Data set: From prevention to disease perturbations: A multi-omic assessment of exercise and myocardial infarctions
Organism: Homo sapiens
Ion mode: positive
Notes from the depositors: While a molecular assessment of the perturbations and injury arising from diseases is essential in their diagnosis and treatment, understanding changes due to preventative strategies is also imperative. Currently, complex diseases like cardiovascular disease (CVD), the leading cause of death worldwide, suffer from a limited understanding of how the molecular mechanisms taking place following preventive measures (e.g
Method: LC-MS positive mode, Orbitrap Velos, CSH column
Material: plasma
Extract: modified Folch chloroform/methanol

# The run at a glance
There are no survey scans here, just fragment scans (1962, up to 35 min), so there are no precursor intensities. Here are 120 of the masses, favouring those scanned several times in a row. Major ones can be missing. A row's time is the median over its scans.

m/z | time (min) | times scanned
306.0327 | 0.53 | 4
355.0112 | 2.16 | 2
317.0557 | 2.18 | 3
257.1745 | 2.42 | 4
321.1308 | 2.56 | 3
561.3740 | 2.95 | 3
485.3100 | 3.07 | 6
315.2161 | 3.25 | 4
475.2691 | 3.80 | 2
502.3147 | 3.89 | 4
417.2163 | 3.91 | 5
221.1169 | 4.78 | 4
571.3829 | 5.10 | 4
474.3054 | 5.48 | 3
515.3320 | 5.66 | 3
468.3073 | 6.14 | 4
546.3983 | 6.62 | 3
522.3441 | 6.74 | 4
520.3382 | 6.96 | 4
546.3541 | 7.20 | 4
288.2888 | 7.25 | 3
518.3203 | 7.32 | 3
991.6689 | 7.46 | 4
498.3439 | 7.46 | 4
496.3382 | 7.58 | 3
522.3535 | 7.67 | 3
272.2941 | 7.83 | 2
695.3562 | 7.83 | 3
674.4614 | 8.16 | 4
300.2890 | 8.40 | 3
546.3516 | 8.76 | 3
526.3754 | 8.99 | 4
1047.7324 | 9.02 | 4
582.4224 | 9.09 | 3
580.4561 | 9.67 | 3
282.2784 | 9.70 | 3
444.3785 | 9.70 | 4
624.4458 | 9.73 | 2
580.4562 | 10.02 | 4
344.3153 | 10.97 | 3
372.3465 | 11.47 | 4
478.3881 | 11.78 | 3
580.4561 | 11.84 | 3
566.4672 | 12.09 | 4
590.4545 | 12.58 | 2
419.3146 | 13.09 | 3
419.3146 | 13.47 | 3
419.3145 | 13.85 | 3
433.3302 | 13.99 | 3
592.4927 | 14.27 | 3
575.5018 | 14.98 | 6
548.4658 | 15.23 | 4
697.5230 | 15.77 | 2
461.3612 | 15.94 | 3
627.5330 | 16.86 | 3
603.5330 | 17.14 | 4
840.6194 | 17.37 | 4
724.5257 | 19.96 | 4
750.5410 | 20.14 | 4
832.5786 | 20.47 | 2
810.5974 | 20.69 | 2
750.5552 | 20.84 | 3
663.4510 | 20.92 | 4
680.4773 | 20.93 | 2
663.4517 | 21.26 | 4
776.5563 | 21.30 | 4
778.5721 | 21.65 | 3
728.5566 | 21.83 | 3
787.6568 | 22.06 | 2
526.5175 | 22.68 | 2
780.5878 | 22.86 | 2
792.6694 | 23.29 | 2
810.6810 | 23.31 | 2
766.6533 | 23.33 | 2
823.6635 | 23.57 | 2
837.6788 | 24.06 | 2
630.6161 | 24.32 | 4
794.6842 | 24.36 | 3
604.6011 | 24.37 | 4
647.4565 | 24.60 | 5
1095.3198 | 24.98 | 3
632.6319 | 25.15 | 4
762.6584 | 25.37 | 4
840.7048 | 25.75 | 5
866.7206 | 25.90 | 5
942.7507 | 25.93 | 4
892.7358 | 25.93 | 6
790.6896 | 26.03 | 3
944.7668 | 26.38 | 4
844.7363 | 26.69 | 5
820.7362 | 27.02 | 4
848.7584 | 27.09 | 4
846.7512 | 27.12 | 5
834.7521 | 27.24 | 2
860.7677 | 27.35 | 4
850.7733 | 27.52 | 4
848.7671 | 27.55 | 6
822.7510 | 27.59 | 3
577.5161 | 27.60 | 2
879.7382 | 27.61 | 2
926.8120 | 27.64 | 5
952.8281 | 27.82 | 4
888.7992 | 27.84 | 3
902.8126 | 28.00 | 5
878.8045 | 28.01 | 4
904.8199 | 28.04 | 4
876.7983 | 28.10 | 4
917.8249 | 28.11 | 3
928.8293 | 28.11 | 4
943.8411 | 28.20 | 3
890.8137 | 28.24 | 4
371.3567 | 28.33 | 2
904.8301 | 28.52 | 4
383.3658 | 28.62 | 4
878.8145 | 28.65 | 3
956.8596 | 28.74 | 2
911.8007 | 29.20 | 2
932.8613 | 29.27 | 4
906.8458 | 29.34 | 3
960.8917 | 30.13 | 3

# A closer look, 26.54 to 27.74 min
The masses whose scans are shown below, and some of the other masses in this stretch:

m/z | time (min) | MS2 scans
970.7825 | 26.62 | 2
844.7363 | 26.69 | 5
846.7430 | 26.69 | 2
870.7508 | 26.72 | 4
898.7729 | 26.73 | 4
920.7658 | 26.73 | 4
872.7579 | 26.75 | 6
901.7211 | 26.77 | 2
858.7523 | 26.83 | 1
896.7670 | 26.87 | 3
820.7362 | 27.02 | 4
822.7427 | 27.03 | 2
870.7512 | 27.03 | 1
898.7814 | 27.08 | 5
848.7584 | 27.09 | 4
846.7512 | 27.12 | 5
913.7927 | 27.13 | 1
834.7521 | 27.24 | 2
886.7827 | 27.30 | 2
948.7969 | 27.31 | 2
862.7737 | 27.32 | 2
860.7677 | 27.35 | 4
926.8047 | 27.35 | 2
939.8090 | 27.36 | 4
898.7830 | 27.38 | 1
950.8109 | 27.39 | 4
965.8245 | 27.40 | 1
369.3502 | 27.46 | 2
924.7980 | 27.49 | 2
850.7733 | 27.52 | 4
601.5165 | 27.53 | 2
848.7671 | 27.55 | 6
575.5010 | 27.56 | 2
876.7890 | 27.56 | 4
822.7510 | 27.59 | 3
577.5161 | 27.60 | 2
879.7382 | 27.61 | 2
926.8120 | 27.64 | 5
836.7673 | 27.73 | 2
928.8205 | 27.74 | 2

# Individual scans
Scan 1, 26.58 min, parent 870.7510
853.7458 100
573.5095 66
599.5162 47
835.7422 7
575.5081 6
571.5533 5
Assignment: Tentative composition C55H100NO6+.

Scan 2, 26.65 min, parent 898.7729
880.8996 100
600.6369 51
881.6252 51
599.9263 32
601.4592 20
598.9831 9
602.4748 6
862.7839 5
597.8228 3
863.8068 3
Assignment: Tentative composition C57H102NO6+. The selected precursor is its M+2 isotope peak.

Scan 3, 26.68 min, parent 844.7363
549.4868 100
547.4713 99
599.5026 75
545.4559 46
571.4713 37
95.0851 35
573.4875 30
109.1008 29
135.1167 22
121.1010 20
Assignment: Level 3: TG 50:4 | C53H94O6 | [M+NH4]+.
Peaks:
- 599.5026 C39H67O4+
- 573.4875 C37H65O4+
- 571.4713 C37H63O4+
- 549.4868 C35H65O4+
- 547.4713 C35H63O4+
- 545.4559 C35H61O4+
- 135.1167 C10H15+
- 121.1010 C9H13+
- 109.1008 C8H13+
- 95.0851 C7H11+

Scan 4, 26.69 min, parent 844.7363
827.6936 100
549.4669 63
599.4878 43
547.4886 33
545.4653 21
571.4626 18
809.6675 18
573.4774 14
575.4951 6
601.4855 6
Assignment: Tentative composition C53H98NO6+.

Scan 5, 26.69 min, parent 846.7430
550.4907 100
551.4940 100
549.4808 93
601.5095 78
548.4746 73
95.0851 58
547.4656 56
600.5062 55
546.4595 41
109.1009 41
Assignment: Composition C53H98NO6+; not identified further. The selected precursor is its M+2 isotope peak.

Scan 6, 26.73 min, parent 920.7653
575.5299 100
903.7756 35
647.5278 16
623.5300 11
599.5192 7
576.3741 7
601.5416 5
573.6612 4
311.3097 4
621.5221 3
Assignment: Composition C59H102NO6+; not identified further. A better scan would help confirm this.

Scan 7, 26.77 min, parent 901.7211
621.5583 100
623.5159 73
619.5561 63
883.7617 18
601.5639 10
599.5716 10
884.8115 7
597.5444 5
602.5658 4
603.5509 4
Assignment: Ion C57H98NaO6+, likely [M+Na]+ of C57H98O6; structure open. Likely class: Glycerolipids. A better scan would help confirm this.
Peaks:
- 623.5159 C43H68NaO+
- 603.5509 C43H71O+
- 599.5716 C39H76NaO2+
- 597.5444 C37H73O5+

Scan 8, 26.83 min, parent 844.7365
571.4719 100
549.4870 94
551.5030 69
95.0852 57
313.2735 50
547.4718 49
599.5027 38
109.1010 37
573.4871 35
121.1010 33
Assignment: Level 3: TG 50:4 | C53H94O6 | [M+NH4]+.
Peaks:
- 599.5027 C39H67O4+
- 573.4871 C37H65O4+
- 571.4719 C37H63O4+
- 551.5030 C35H67O4+
- 549.4870 C35H65O4+
- 547.4718 C35H63O4+
- 313.2735 C19H37O3+
- 121.1010 C9H13+
- 109.1010 C8H13+
- 95.0852 C7H11+

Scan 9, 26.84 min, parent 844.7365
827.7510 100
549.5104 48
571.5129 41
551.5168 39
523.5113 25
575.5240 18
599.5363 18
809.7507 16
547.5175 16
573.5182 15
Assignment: Tentative composition C53H98NO6+.

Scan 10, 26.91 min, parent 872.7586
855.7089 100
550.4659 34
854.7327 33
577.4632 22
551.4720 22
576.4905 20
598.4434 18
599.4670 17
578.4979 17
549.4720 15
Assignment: Tentative composition C55H100NO6+. The selected precursor is its M+2 isotope peak.

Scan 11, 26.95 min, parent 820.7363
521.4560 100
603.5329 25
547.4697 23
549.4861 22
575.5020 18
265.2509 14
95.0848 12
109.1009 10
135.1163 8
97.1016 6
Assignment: Lipid: TG 48:2 (C51H94O6, [M+NH4]+).
Peaks:
- 603.5329 C39H71O4+
- 575.5020 C37H67O4+
- 549.4861 C35H65O4+
- 547.4697 C35H63O4+
- 521.4560 C33H61O4+
- 135.1163 C10H15+
- 109.1009 C8H13+
- 97.1016 C7H13+
- 95.0848 C7H11+

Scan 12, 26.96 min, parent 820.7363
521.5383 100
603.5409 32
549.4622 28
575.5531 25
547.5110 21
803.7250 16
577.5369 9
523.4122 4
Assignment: Tentative composition C51H98NO6+.

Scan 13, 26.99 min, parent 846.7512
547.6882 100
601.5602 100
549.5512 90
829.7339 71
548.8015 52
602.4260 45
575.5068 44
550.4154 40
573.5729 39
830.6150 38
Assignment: Tentative composition C53H100NO6+.

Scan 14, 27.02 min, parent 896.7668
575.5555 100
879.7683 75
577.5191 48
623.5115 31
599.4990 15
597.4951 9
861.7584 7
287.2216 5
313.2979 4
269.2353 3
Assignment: Tentative composition C57H102NO6+. A better scan would help confirm this.
Peaks:
- 879.7683 C57H101NO5+•
- 623.5115 C37H69NO6+•
- 577.5191 C37H69O4+
- 575.5555 C42H71+
- 287.2216 C16H31O4+

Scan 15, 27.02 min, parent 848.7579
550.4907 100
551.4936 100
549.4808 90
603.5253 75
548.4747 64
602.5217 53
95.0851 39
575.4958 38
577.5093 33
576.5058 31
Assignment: Composition C53H100NO6+; not identified further. The selected precursor is its M+2 isotope peak.

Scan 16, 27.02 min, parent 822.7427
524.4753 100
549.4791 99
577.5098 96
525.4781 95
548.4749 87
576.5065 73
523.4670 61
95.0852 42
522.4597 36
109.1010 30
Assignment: Composition C51H98NO6+; not identified further. The selected precursor is its M+2 isotope peak.

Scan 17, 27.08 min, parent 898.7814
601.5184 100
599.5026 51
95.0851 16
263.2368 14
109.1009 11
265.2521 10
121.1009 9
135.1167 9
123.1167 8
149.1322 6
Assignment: triacylglycerol; TG 54:5; C57H100O6; [M+NH4]+.
Peaks:
- 601.5184 C39H69O4+
- 599.5026 C39H67O4+
- 265.2521 C18H33O+
- 263.2368 C18H31O+
- 149.1322 C11H17+
- 135.1167 C10H15+
- 123.1167 C9H15+
- 121.1009 C9H13+
- 109.1009 C8H13+
- 95.0851 C7H11+

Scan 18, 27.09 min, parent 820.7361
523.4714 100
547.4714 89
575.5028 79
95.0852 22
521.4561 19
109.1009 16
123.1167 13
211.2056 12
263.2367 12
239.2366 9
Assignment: [M+NH4]+ of TG 48:2, C51H94O6 (rule-based lipid annotation).
Peaks:
- 575.5028 C37H67O4+
- 547.4714 C35H63O4+
- 523.4714 C33H63O4+
- 521.4561 C33H61O4+
- 263.2367 C18H31O+
- 239.2366 C16H31O+
- 211.2056 C14H27O+
- 123.1167 C9H15+
- 109.1009 C8H13+
- 95.0852 C7H11+

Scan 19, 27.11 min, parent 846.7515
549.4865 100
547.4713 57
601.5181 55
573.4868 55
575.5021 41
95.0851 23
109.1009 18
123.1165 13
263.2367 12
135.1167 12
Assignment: Lipid: TG 50:3 (C53H96O6, [M+NH4]+).
Peaks:
- 601.5181 C39H69O4+
- 575.5021 C37H67O4+
- 573.4868 C37H65O4+
- 549.4865 C35H65O4+
- 547.4713 C35H63O4+
- 263.2367 C18H31O+
- 135.1167 C10H15+
- 123.1165 C9H15+
- 109.1009 C8H13+
- 95.0851 C7H11+

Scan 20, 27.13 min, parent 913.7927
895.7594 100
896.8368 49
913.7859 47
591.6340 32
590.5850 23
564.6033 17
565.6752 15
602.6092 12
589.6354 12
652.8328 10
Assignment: Composition C57H105N2O6+; not identified further. Another ion of the same compound would help confirm this.
Peaks:
- 913.7859 precursor
- 895.7594 C57H101NO6+•
- 590.5850 C39H76NO2+

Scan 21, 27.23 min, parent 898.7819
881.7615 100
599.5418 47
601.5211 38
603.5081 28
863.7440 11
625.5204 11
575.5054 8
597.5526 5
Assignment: [M+NH4]+ of TG 54:5, C57H100O6 (rule-based lipid annotation).
Peaks:
- 881.7615 C57H101O6+ (loss of NH3)
- 625.5204 C41H69O4+

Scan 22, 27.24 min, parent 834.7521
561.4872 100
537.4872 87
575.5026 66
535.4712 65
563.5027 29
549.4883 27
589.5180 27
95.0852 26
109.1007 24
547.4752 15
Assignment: [M+NH4]+ of TG 49:2, C52H96O6 (rule-based lipid annotation).
Peaks:
- 589.5180 C38H69O4+
- 575.5026 C37H67O4+
- 563.5027 C36H67O4+
- 561.4872 C36H65O4+
- 549.4883 C35H65O4+
- 537.4872 C34H65O4+
- 535.4712 C34H63O4+
- 109.1007 C8H13+
- 95.0852 C7H11+

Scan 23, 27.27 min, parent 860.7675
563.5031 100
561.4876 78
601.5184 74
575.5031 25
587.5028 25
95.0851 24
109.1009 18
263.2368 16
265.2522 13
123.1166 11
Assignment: Lipid: TG 51:3 (C54H98O6, [M+NH4]+).
Peaks:
- 601.5184 C39H69O4+
- 587.5028 C38H67O4+
- 575.5031 C37H67O4+
- 563.5031 C36H67O4+
- 561.4876 C36H65O4+
- 265.2522 C18H33O+
- 263.2368 C18H31O+
- 123.1166 C9H15+
- 109.1009 C8H13+
- 95.0851 C7H11+

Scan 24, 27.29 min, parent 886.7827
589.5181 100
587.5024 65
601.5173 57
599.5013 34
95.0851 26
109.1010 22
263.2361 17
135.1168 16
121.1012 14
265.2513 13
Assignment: Lipid: TG 53:4 (C56H100O6, [M+NH4]+).
Peaks:
- 601.5173 C39H69O4+
- 599.5013 C39H67O4+
- 589.5181 C38H69O4+
- 587.5024 C38H67O4+
- 265.2513 C18H33O+
- 263.2361 C18H31O+
- 135.1168 C10H15+
- 121.1012 C9H13+
- 109.1010 C8H13+
- 95.0851 C7H11+

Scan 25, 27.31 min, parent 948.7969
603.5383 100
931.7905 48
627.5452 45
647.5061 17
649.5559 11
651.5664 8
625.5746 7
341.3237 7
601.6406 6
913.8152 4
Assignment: Composition C61H106NO6+; not identified further. Likely class: Glycerolipids.
Peaks:
- 649.5559 C44H73O3+
- 625.5746 C39H77O5+
- 603.5383 C42H69NO+•

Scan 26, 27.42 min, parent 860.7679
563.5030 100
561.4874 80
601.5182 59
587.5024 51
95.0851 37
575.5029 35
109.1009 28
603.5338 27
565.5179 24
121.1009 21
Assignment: Lipid: TG 51:3 (C54H98O6, [M+NH4]+).
Peaks:
- 603.5338 C39H71O4+
- 601.5182 C39H69O4+
- 587.5024 C38H67O4+
- 575.5029 C37H67O4+
- 565.5179 C36H69O4+
- 563.5030 C36H67O4+
- 561.4874 C36H65O4+
- 121.1009 C9H13+
- 109.1009 C8H13+
- 95.0851 C7H11+

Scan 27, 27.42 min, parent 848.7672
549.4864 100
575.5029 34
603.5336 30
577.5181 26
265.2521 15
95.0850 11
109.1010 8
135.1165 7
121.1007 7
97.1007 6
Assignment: Level 3: TG 50:2 | C53H98O6 | [M+NH4]+.
Peaks:
- 603.5336 C39H71O4+
- 577.5181 C37H69O4+
- 575.5029 C37H67O4+
- 549.4864 C35H65O4+
- 265.2521 C18H33O+
- 135.1165 C10H15+
- 121.1007 C9H13+
- 109.1010 C8H13+
- 97.1007 C7H13+
- 95.0850 C7H11+

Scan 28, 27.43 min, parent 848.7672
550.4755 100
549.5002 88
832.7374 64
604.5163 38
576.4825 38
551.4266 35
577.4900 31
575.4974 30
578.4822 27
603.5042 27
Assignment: Composition C53H102NO6+; not identified further. Some main peaks are unassigned, so the spectrum may be mixed.

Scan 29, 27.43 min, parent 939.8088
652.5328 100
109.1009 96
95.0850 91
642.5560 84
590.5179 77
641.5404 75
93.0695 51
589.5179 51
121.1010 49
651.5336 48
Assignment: Composition C59H107N2O6+; not identified further. Another ion of the same compound would help confirm this.
Peaks:
- 651.5336 C43H71O4+
- 590.5179 C40H66N2O+•
- 589.5179 C38H69O4+
- 121.1010 C9H13+
- 109.1009 C8H13+
- 95.0850 C7H11+
- 93.0695 C7H9+

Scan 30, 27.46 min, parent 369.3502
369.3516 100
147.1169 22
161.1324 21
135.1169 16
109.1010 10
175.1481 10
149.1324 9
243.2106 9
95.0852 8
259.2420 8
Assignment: Composition C27H45+; not identified further. Likely class: Steroids and steroid derivatives.
Peaks:
- 369.3516 precursor
- 259.2420 C19H31+
- 243.2106 C18H27+
- 175.1481 C13H19+
- 161.1324 C12H17+
- 149.1324 C11H17+
- 147.1169 C11H15+
- 135.1169 C10H15+
- 109.1010 C8H13+
- 95.0852 C7H11+

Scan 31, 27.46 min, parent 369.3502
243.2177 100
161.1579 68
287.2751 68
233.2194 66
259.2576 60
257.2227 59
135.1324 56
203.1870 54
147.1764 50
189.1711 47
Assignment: Composition C27H45+; not identified further. A better scan would help confirm this. Some main peaks are unassigned, so the spectrum may be mixed.

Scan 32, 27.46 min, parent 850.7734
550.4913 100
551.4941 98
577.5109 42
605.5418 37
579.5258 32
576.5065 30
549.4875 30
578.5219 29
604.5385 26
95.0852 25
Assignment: Tentative composition C53H102NO6+. The selected precursor is its M+2 isotope peak.

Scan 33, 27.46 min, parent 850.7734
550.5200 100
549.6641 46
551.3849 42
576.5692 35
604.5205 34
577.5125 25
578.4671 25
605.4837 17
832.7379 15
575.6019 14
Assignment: Tentative composition C53H102NO6+. The selected precursor is its M+2 isotope peak.

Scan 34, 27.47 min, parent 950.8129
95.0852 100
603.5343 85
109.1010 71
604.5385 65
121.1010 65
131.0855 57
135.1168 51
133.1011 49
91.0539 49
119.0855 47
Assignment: Composition C61H108NO6+; not identified further. Likely class: Glycerolipids.
Peaks:
- 603.5343 C39H71O4+
- 135.1168 C10H15+
- 133.1011 C10H13+
- 131.0855 C10H11+
- 121.1010 C9H13+
- 119.0855 C9H11+
- 109.1010 C8H13+
- 95.0852 C7H11+
- 91.0539 C7H7+

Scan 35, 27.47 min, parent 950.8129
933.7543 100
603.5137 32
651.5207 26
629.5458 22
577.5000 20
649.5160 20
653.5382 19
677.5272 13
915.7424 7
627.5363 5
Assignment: Tentative composition C61H108NO6+.

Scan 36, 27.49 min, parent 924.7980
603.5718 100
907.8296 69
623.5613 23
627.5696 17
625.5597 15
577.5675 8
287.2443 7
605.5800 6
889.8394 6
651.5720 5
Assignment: Tentative composition C59H106NO6+.
Peaks:
- 651.5720 C44H75O3+
- 627.5696 C42H75O3+
- 623.5613 C39H75O5+
- 603.5718 C40H75O3+

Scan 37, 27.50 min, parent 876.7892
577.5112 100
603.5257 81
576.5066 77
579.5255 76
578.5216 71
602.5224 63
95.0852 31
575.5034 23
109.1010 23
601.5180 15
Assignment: Composition C55H104NO6+; not identified further. The selected precursor is its M+2 isotope peak.

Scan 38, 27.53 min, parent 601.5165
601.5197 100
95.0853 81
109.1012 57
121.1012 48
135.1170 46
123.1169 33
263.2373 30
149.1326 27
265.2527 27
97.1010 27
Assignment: Tentative composition C39H69O4+.
Peaks:
- 601.5197 precursor
- 265.2527 C18H33O+
- 263.2373 C18H31O+
- 149.1326 C11H17+
- 135.1170 C10H15+
- 123.1169 C9H15+
- 121.1012 C9H13+
- 109.1012 C8H13+
- 97.1010 C7H13+
- 95.0853 C7H11+

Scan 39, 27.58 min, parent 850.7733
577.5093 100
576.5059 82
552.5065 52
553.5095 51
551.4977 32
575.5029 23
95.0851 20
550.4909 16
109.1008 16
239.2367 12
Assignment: Composition C53H102NO6+; not identified further. The selected precursor is its M+2 isotope peak.

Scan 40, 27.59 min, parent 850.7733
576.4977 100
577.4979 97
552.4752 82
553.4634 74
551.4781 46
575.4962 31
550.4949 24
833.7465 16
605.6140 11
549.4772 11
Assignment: Tentative composition C53H102NO6+. The selected precursor is its M+2 isotope peak.

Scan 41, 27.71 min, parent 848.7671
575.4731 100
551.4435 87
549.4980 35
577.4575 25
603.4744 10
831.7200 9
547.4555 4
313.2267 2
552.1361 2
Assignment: Tentative composition C53H102NO6+. A better scan would help confirm this. Some main peaks are unassigned, so the spectrum may be mixed.

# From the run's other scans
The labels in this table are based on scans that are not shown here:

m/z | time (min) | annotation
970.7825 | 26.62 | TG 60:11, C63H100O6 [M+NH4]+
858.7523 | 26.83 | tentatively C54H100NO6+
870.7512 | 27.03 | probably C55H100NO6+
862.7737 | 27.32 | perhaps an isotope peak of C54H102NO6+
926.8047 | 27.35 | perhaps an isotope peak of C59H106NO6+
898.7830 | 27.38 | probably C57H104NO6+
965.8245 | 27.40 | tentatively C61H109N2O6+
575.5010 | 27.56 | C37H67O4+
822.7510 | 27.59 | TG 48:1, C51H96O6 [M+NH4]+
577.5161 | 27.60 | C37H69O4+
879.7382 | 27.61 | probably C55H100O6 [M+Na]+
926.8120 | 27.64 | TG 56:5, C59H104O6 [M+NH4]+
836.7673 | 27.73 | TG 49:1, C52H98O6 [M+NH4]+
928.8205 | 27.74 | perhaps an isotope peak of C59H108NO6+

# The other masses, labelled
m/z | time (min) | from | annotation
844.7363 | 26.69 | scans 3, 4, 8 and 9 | TG 50:4, C53H94O6 [M+NH4]+
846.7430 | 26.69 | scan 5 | perhaps an isotope peak of C53H98NO6+
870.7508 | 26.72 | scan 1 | tentatively C55H100NO6+
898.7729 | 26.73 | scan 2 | perhaps an isotope peak of C57H102NO6+
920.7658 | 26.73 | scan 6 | probably C59H102NO6+
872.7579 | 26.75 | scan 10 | perhaps an isotope peak of C55H100NO6+
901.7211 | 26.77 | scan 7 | probably C57H98O6 [M+Na]+
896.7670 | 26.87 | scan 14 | tentatively C57H102NO6+
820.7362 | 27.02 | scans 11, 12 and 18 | TG 48:2, C51H94O6 [M+NH4]+
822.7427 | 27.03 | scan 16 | perhaps an isotope peak of C51H98NO6+
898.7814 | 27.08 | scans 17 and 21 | TG 54:5, C57H100O6 [M+NH4]+
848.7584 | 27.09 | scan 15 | perhaps an isotope peak of C53H100NO6+
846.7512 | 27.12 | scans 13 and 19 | TG 50:3, C53H96O6 [M+NH4]+
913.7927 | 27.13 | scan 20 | probably C57H105N2O6+
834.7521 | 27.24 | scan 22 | TG 49:2, C52H96O6 [M+NH4]+
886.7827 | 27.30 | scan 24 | TG 53:4, C56H100O6 [M+NH4]+
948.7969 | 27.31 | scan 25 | C61H106NO6+
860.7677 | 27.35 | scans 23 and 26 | TG 51:3, C54H98O6 [M+NH4]+
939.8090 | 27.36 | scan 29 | probably C59H107N2O6+
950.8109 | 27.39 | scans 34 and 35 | C61H108NO6+
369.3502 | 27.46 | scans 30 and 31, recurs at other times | C27H45+ (perhaps background, or a peak's tail)
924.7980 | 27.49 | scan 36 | tentatively C59H106NO6+
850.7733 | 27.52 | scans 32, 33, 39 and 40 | perhaps an isotope peak of C53H102NO6+
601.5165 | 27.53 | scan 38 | tentatively C39H69O4+
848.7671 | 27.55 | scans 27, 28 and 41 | TG 50:2, C53H98O6 [M+NH4]+
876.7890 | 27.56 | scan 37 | perhaps an isotope peak of C55H104NO6+